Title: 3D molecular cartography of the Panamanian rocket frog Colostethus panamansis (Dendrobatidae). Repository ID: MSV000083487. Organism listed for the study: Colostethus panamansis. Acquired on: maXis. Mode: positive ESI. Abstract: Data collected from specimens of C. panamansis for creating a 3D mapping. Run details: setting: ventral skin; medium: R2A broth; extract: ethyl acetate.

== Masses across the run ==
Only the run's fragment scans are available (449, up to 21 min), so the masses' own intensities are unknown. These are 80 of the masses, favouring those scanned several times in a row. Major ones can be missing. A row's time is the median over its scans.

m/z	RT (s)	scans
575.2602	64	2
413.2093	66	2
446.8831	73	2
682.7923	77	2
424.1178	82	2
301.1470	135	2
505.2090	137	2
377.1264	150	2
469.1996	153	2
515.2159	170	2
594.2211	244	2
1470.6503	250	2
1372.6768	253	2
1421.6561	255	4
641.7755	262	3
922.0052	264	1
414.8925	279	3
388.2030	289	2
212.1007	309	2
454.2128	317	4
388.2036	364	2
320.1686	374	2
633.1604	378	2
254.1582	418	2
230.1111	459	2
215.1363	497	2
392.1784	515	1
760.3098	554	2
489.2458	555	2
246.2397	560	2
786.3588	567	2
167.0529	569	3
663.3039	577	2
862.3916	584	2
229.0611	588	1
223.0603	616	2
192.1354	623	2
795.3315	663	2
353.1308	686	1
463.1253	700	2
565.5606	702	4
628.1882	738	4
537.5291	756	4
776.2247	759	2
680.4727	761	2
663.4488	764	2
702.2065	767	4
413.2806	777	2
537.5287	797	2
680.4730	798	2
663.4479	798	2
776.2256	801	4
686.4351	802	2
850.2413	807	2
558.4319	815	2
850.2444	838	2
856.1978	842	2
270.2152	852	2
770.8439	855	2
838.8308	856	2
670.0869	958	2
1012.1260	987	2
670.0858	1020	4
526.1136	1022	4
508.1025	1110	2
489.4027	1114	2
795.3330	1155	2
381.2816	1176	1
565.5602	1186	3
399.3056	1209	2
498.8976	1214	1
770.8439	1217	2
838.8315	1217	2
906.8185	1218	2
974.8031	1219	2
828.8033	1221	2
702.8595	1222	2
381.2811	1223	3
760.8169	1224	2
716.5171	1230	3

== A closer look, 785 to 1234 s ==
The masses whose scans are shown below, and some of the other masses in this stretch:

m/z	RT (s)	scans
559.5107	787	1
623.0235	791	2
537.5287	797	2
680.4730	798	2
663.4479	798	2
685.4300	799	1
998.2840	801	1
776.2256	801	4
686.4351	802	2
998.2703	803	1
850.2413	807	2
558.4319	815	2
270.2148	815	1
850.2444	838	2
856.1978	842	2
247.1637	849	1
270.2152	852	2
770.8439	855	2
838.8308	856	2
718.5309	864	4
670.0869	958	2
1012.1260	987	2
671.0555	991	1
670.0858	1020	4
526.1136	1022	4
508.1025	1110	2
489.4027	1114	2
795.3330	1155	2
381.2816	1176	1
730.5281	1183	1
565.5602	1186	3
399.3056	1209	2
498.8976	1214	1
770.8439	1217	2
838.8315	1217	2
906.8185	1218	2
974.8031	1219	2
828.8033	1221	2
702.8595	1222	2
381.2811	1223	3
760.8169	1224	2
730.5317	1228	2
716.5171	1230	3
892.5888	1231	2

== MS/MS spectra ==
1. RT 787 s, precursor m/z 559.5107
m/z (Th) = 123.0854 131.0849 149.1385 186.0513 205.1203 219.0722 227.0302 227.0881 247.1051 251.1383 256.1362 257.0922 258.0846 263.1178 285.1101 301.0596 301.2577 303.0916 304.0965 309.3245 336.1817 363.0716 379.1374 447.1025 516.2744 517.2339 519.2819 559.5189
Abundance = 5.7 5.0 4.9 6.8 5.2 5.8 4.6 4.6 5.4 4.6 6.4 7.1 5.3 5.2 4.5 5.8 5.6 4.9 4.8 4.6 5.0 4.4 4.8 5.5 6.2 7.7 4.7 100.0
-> Ion formula probably C34H68N2NaO2+. Another ion of the same compound would help confirm this.

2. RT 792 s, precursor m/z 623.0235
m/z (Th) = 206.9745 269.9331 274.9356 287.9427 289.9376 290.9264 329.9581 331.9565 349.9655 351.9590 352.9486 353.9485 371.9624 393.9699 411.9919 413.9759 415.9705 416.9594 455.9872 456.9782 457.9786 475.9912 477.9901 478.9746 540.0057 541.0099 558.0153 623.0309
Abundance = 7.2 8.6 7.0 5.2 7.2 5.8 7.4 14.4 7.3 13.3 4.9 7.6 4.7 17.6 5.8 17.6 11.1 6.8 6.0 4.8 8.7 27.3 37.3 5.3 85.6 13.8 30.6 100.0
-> Reads as inorganic or metal-containing ion. Estimated probability 0.80.

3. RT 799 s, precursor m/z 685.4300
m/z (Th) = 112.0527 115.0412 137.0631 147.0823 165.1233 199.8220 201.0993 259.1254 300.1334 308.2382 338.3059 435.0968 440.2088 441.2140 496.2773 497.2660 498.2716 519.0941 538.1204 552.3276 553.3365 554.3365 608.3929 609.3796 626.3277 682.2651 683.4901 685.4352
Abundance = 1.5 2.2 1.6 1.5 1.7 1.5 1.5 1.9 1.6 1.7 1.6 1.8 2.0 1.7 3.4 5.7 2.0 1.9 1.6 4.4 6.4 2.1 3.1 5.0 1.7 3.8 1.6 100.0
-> Ion formula probably C42H63NaO4P+. Another ion of the same compound would help confirm this.

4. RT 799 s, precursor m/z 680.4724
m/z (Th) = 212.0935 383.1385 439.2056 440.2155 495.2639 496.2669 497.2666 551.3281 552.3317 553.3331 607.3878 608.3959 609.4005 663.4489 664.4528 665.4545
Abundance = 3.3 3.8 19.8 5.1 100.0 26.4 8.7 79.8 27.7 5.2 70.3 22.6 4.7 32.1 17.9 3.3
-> [M+NH4]+ of C42H63O4P, probably Tris(2,4-di-tert-butylphenyl)phosphate, CC(C)(C)c1ccc(OP(=O)(Oc2ccc(C(C)(C)C)cc2C(C)(C)C)Oc2ccc(C(C)(C)C)cc2C(C)(C)C)c(C(C)(C)C)c1. Estimated probability 0.79. Likely class: Organic phosphoric acids and derivatives.
Candidates for C42H63O4P [M+NH4]+, with the chance of each: Tris(2,4-di-tert-butylphenyl)phosphate, CC(C)(C)c1ccc(OP(=O)(Oc2ccc(C(C)(C)C)cc2C(C)(C)C)Oc2ccc(C(C)(C)C)cc2C(C)(C)C)c(C(C)(C)C)c1 79%; other 21%
Assigned peaks: m/z 439.2056 C26H32O4P+; m/z 495.2639 C30H40O4P+; m/z 551.3281 C34H48O4P+; m/z 607.3878 C38H56O4P+ (loss of C4H11N); m/z 663.4489 C42H64O4P+ (loss of NH3); m/z 664.4528 C41H63NO4P+ (loss of CH4)

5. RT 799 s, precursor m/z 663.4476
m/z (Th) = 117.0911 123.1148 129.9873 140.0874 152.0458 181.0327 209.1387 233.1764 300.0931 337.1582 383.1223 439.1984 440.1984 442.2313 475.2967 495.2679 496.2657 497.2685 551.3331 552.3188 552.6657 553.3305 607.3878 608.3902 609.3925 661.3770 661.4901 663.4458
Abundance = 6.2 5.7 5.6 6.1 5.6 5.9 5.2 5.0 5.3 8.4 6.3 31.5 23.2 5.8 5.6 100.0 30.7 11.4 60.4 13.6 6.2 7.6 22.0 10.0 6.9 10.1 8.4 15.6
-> Appears at about the same time as scan 4, and the two masses fit one molecule, C42H63O4P, as [M+NH4]+ there and [M+H]+ here. Tentatively Tris(2,4-di-tert-butylphenyl)phosphate, CC(C)(C)c1ccc(OP(=O)(Oc2ccc(C(C)(C)C)cc2C(C)(C)C)Oc2ccc(C(C)(C)C)cc2C(C)(C)C)c(C(C)(C)C)c1 or a related isomer (C42H63O4P, [M+H]+). This scan alone may not settle the call. Estimated probability 0.51.
Candidates for C42H63O4P [M+H]+, with the chance of each: Tris(2,4-di-tert-butylphenyl)phosphate, CC(C)(C)c1ccc(OP(=O)(Oc2ccc(C(C)(C)C)cc2C(C)(C)C)Oc2ccc(C(C)(C)C)cc2C(C)(C)C)c(C(C)(C)C)c1 35%; other 65%
Assigned peaks: m/z 439.1984 C26H32O4P+; m/z 475.2967 C28H44O4P+; m/z 495.2679 C30H40O4P+; m/z 551.3331 C34H48O4P+; m/z 607.3878 C38H56O4P+ (loss of C4H8); m/z 663.4458 C42H64O4P+ (precursor)

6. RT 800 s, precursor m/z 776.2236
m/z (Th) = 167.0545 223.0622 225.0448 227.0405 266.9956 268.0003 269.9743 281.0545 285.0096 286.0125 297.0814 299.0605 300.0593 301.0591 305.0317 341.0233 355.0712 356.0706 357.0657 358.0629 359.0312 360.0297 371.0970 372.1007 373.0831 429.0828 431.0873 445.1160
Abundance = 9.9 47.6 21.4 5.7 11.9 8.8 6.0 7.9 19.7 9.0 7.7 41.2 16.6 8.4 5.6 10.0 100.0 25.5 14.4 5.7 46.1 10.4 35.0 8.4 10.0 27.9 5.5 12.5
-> Reads as siloxane background ion. Estimated probability 0.95.

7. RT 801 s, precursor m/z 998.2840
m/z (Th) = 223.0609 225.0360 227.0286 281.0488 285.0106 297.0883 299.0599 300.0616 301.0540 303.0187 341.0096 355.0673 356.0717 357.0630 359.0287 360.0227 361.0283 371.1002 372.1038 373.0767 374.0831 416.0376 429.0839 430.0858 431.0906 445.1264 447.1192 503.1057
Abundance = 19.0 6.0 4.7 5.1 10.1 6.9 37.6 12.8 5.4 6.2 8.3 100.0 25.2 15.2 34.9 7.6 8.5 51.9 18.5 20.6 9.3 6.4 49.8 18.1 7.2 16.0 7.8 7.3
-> Reads as siloxane background ion. Estimated probability 0.95.

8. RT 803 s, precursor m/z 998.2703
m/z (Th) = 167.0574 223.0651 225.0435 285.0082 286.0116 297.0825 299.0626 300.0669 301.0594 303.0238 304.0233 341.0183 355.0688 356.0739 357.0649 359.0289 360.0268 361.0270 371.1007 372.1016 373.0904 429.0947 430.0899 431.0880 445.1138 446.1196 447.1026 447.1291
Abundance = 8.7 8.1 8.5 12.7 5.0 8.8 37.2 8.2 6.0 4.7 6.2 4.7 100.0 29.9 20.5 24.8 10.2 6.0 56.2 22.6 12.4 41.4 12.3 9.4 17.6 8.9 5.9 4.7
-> Reads as siloxane background ion. Estimated probability 0.95.

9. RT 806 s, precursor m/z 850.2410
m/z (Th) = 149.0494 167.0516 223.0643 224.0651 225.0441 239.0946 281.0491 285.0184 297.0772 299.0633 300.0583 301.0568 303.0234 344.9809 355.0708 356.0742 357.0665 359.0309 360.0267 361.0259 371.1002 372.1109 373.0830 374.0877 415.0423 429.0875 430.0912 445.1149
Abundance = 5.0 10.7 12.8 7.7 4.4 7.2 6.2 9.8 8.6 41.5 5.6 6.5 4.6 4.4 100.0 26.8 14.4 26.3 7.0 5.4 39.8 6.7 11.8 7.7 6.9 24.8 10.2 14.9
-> Reads as siloxane background ion. Estimated probability 0.95.

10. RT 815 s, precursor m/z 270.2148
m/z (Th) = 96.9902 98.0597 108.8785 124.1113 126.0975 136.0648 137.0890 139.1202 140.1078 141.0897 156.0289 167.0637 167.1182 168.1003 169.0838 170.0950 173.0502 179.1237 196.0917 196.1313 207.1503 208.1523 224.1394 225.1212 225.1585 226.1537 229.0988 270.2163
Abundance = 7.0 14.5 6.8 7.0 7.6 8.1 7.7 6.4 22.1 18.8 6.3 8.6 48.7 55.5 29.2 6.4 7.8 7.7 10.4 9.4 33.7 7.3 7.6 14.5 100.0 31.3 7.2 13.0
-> Ion formula probably C14H28N3O2+. This scan alone may not settle the call. Estimated probability 0.78.
Assigned peaks: m/z 98.0597 C5H8NO+; m/z 124.1113 C8H14N+; m/z 140.1078 C8H14NO+; m/z 167.1182 C9H15N2O+; m/z 168.1003 C9H14NO2+; m/z 196.1313 C11H18NO2+ (loss of C3H10N2); m/z 207.1503 C12H19N2O+; m/z 225.1585 C12H21N2O2+ (loss of C2H7N); m/z 226.1537 C11H20N3O2+ (loss of C3H8); m/z 270.2163 C14H28N3O2+ (precursor)

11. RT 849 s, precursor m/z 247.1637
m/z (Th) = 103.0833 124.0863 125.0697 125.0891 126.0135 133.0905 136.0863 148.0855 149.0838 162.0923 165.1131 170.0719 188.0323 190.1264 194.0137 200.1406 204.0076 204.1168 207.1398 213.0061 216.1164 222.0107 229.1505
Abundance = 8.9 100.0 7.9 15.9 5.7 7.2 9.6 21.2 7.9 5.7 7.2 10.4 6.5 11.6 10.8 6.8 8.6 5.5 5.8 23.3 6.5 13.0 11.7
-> Ion formula probably C12H19N6+. This scan alone may not settle the call. Estimated probability 0.80.
Assigned peaks: m/z 124.0863 C6H10N3+; m/z 136.0863 C7H10N3+; m/z 148.0855 C8H10N3+ (loss of C4H9N3); m/z 149.0838 C7H9N4+ (loss of C5H10N2); m/z 165.1131 C8H13N4+ (loss of C4H6N2)

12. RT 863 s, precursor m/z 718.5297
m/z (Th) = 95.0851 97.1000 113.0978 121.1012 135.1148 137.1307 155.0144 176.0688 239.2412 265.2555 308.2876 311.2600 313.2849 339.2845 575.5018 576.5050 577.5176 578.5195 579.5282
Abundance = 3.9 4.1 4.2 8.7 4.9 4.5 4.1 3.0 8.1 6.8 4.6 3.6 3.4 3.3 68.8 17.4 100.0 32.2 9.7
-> Ion formula probably C39H77NO8P+. This scan alone may not settle the call. Estimated probability 0.89.
Assigned peaks: m/z 97.1000 C7H13+; m/z 113.0978 C7H13O+; m/z 121.1012 C9H13+; m/z 137.1307 C10H17+; m/z 265.2555 C18H33O+; m/z 577.5176 C37H69O4+

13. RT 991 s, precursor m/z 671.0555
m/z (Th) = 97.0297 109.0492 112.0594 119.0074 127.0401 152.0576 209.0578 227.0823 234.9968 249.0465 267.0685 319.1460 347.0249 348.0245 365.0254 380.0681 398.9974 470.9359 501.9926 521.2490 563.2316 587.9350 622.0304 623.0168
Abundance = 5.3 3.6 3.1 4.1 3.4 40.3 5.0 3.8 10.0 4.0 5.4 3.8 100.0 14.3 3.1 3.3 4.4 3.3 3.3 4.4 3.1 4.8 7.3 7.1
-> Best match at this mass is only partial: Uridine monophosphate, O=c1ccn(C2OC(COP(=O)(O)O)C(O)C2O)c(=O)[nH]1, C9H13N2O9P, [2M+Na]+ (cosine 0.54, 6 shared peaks).

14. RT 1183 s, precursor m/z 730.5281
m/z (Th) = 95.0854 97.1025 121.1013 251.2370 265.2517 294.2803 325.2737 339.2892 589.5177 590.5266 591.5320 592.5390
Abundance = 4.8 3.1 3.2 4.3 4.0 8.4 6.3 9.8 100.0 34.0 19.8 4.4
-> Ion formula C40H77NO8P+; adduct and structure open. Estimated probability 0.99. Likely class: Glycerophospholipids.
Assigned peaks: m/z 95.0854 C7H11+; m/z 251.2370 C17H31O+; m/z 265.2517 C18H33O+; m/z 294.2803 C19H36NO+; m/z 325.2737 C20H37O3+; m/z 339.2892 C21H39O3+; m/z 589.5177 C38H69O4+; m/z 590.5266 C34H73NO4P+

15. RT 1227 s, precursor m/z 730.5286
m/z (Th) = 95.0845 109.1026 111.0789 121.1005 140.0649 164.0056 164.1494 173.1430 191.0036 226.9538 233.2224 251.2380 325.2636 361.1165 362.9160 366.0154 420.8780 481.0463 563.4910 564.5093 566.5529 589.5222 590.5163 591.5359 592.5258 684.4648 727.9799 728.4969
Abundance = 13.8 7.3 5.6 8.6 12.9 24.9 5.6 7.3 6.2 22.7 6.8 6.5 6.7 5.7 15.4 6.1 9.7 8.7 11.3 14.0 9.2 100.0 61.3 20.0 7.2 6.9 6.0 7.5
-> By mass alone: 109.1026 C8H13+.

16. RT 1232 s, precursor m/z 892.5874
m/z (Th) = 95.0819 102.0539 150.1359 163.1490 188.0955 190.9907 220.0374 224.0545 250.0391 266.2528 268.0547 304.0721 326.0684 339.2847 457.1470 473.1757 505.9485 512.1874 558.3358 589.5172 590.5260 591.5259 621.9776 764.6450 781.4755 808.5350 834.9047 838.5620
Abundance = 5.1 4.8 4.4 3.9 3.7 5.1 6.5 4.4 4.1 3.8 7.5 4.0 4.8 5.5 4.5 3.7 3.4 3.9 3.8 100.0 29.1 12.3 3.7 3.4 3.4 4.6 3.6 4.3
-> Ion formula probably C46H87NO13P+. Estimated probability 0.65.
Assigned peaks: m/z 224.0545 C10H10NO5+; m/z 304.0721 C15H15NO4P+; m/z 590.5260 C34H73NO4P+; m/z 808.5350 C41H79NO12P+ (loss of C5H8O); m/z 838.5620 C46H81NO10P+ (loss of 3 H2O)

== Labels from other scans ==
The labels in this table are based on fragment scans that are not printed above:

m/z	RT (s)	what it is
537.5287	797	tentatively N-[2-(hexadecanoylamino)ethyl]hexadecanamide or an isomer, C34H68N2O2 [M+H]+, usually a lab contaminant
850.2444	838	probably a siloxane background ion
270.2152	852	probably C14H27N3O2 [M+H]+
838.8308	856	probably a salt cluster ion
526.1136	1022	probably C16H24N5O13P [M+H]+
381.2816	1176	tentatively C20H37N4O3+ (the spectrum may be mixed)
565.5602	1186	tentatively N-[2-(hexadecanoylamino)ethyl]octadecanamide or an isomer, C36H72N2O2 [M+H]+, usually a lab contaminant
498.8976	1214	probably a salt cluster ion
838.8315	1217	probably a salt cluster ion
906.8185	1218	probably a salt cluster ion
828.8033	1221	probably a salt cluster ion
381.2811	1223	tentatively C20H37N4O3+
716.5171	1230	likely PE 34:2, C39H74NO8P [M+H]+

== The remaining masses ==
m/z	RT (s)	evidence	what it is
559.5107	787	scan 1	tentatively C34H68N2NaO2+
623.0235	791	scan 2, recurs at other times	probably an inorganic or metal-containing ion (perhaps background, or a peak's tail)
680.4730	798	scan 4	likely Tris(2,4-di-tert-butylphenyl)phosphate, C42H63O4P [M+NH4]+, usually a lab contaminant
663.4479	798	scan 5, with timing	probably [M+H]+ of the molecule that gives 680.4730 (likely Tris(2,4-di-tert-butylphenyl)phosphate), usually a lab contaminant
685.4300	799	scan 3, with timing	probably [M+Na]+ of the molecule that gives 680.4730 (likely Tris(2,4-di-tert-butylphenyl)phosphate), usually a lab contaminant
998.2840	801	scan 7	probably a siloxane background ion
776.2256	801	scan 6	probably a siloxane background ion
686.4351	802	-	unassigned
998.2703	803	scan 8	probably a siloxane background ion
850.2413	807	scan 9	probably a siloxane background ion
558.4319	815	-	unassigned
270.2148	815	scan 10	tentatively C14H28N3O2+
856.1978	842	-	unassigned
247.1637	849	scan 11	tentatively C12H19N6+
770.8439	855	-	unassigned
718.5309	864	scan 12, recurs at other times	tentatively C39H77NO8P+ (perhaps background, or a peak's tail)
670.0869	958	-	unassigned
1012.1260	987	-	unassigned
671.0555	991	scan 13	unassigned
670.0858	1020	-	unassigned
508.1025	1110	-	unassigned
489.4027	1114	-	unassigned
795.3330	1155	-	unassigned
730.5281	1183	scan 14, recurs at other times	C40H77NO8P+ (perhaps background, or a peak's tail)
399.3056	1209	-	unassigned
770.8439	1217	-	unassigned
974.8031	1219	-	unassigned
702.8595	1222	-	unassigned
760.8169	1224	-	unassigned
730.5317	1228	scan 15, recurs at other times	unassigned (perhaps background, or a peak's tail)
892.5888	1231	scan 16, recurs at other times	tentatively C46H87NO13P+ (perhaps background, or a peak's tail)

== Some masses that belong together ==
- At 798 s, 3 masses probably come from one molecule, likely Tris(2,4-di-tert-butylphenyl)phosphate (C42H63O4P), usually a lab contaminant: 680.4730 [M+NH4]+, 663.4479 [M+H]+ and 685.4300 [M+Na]+.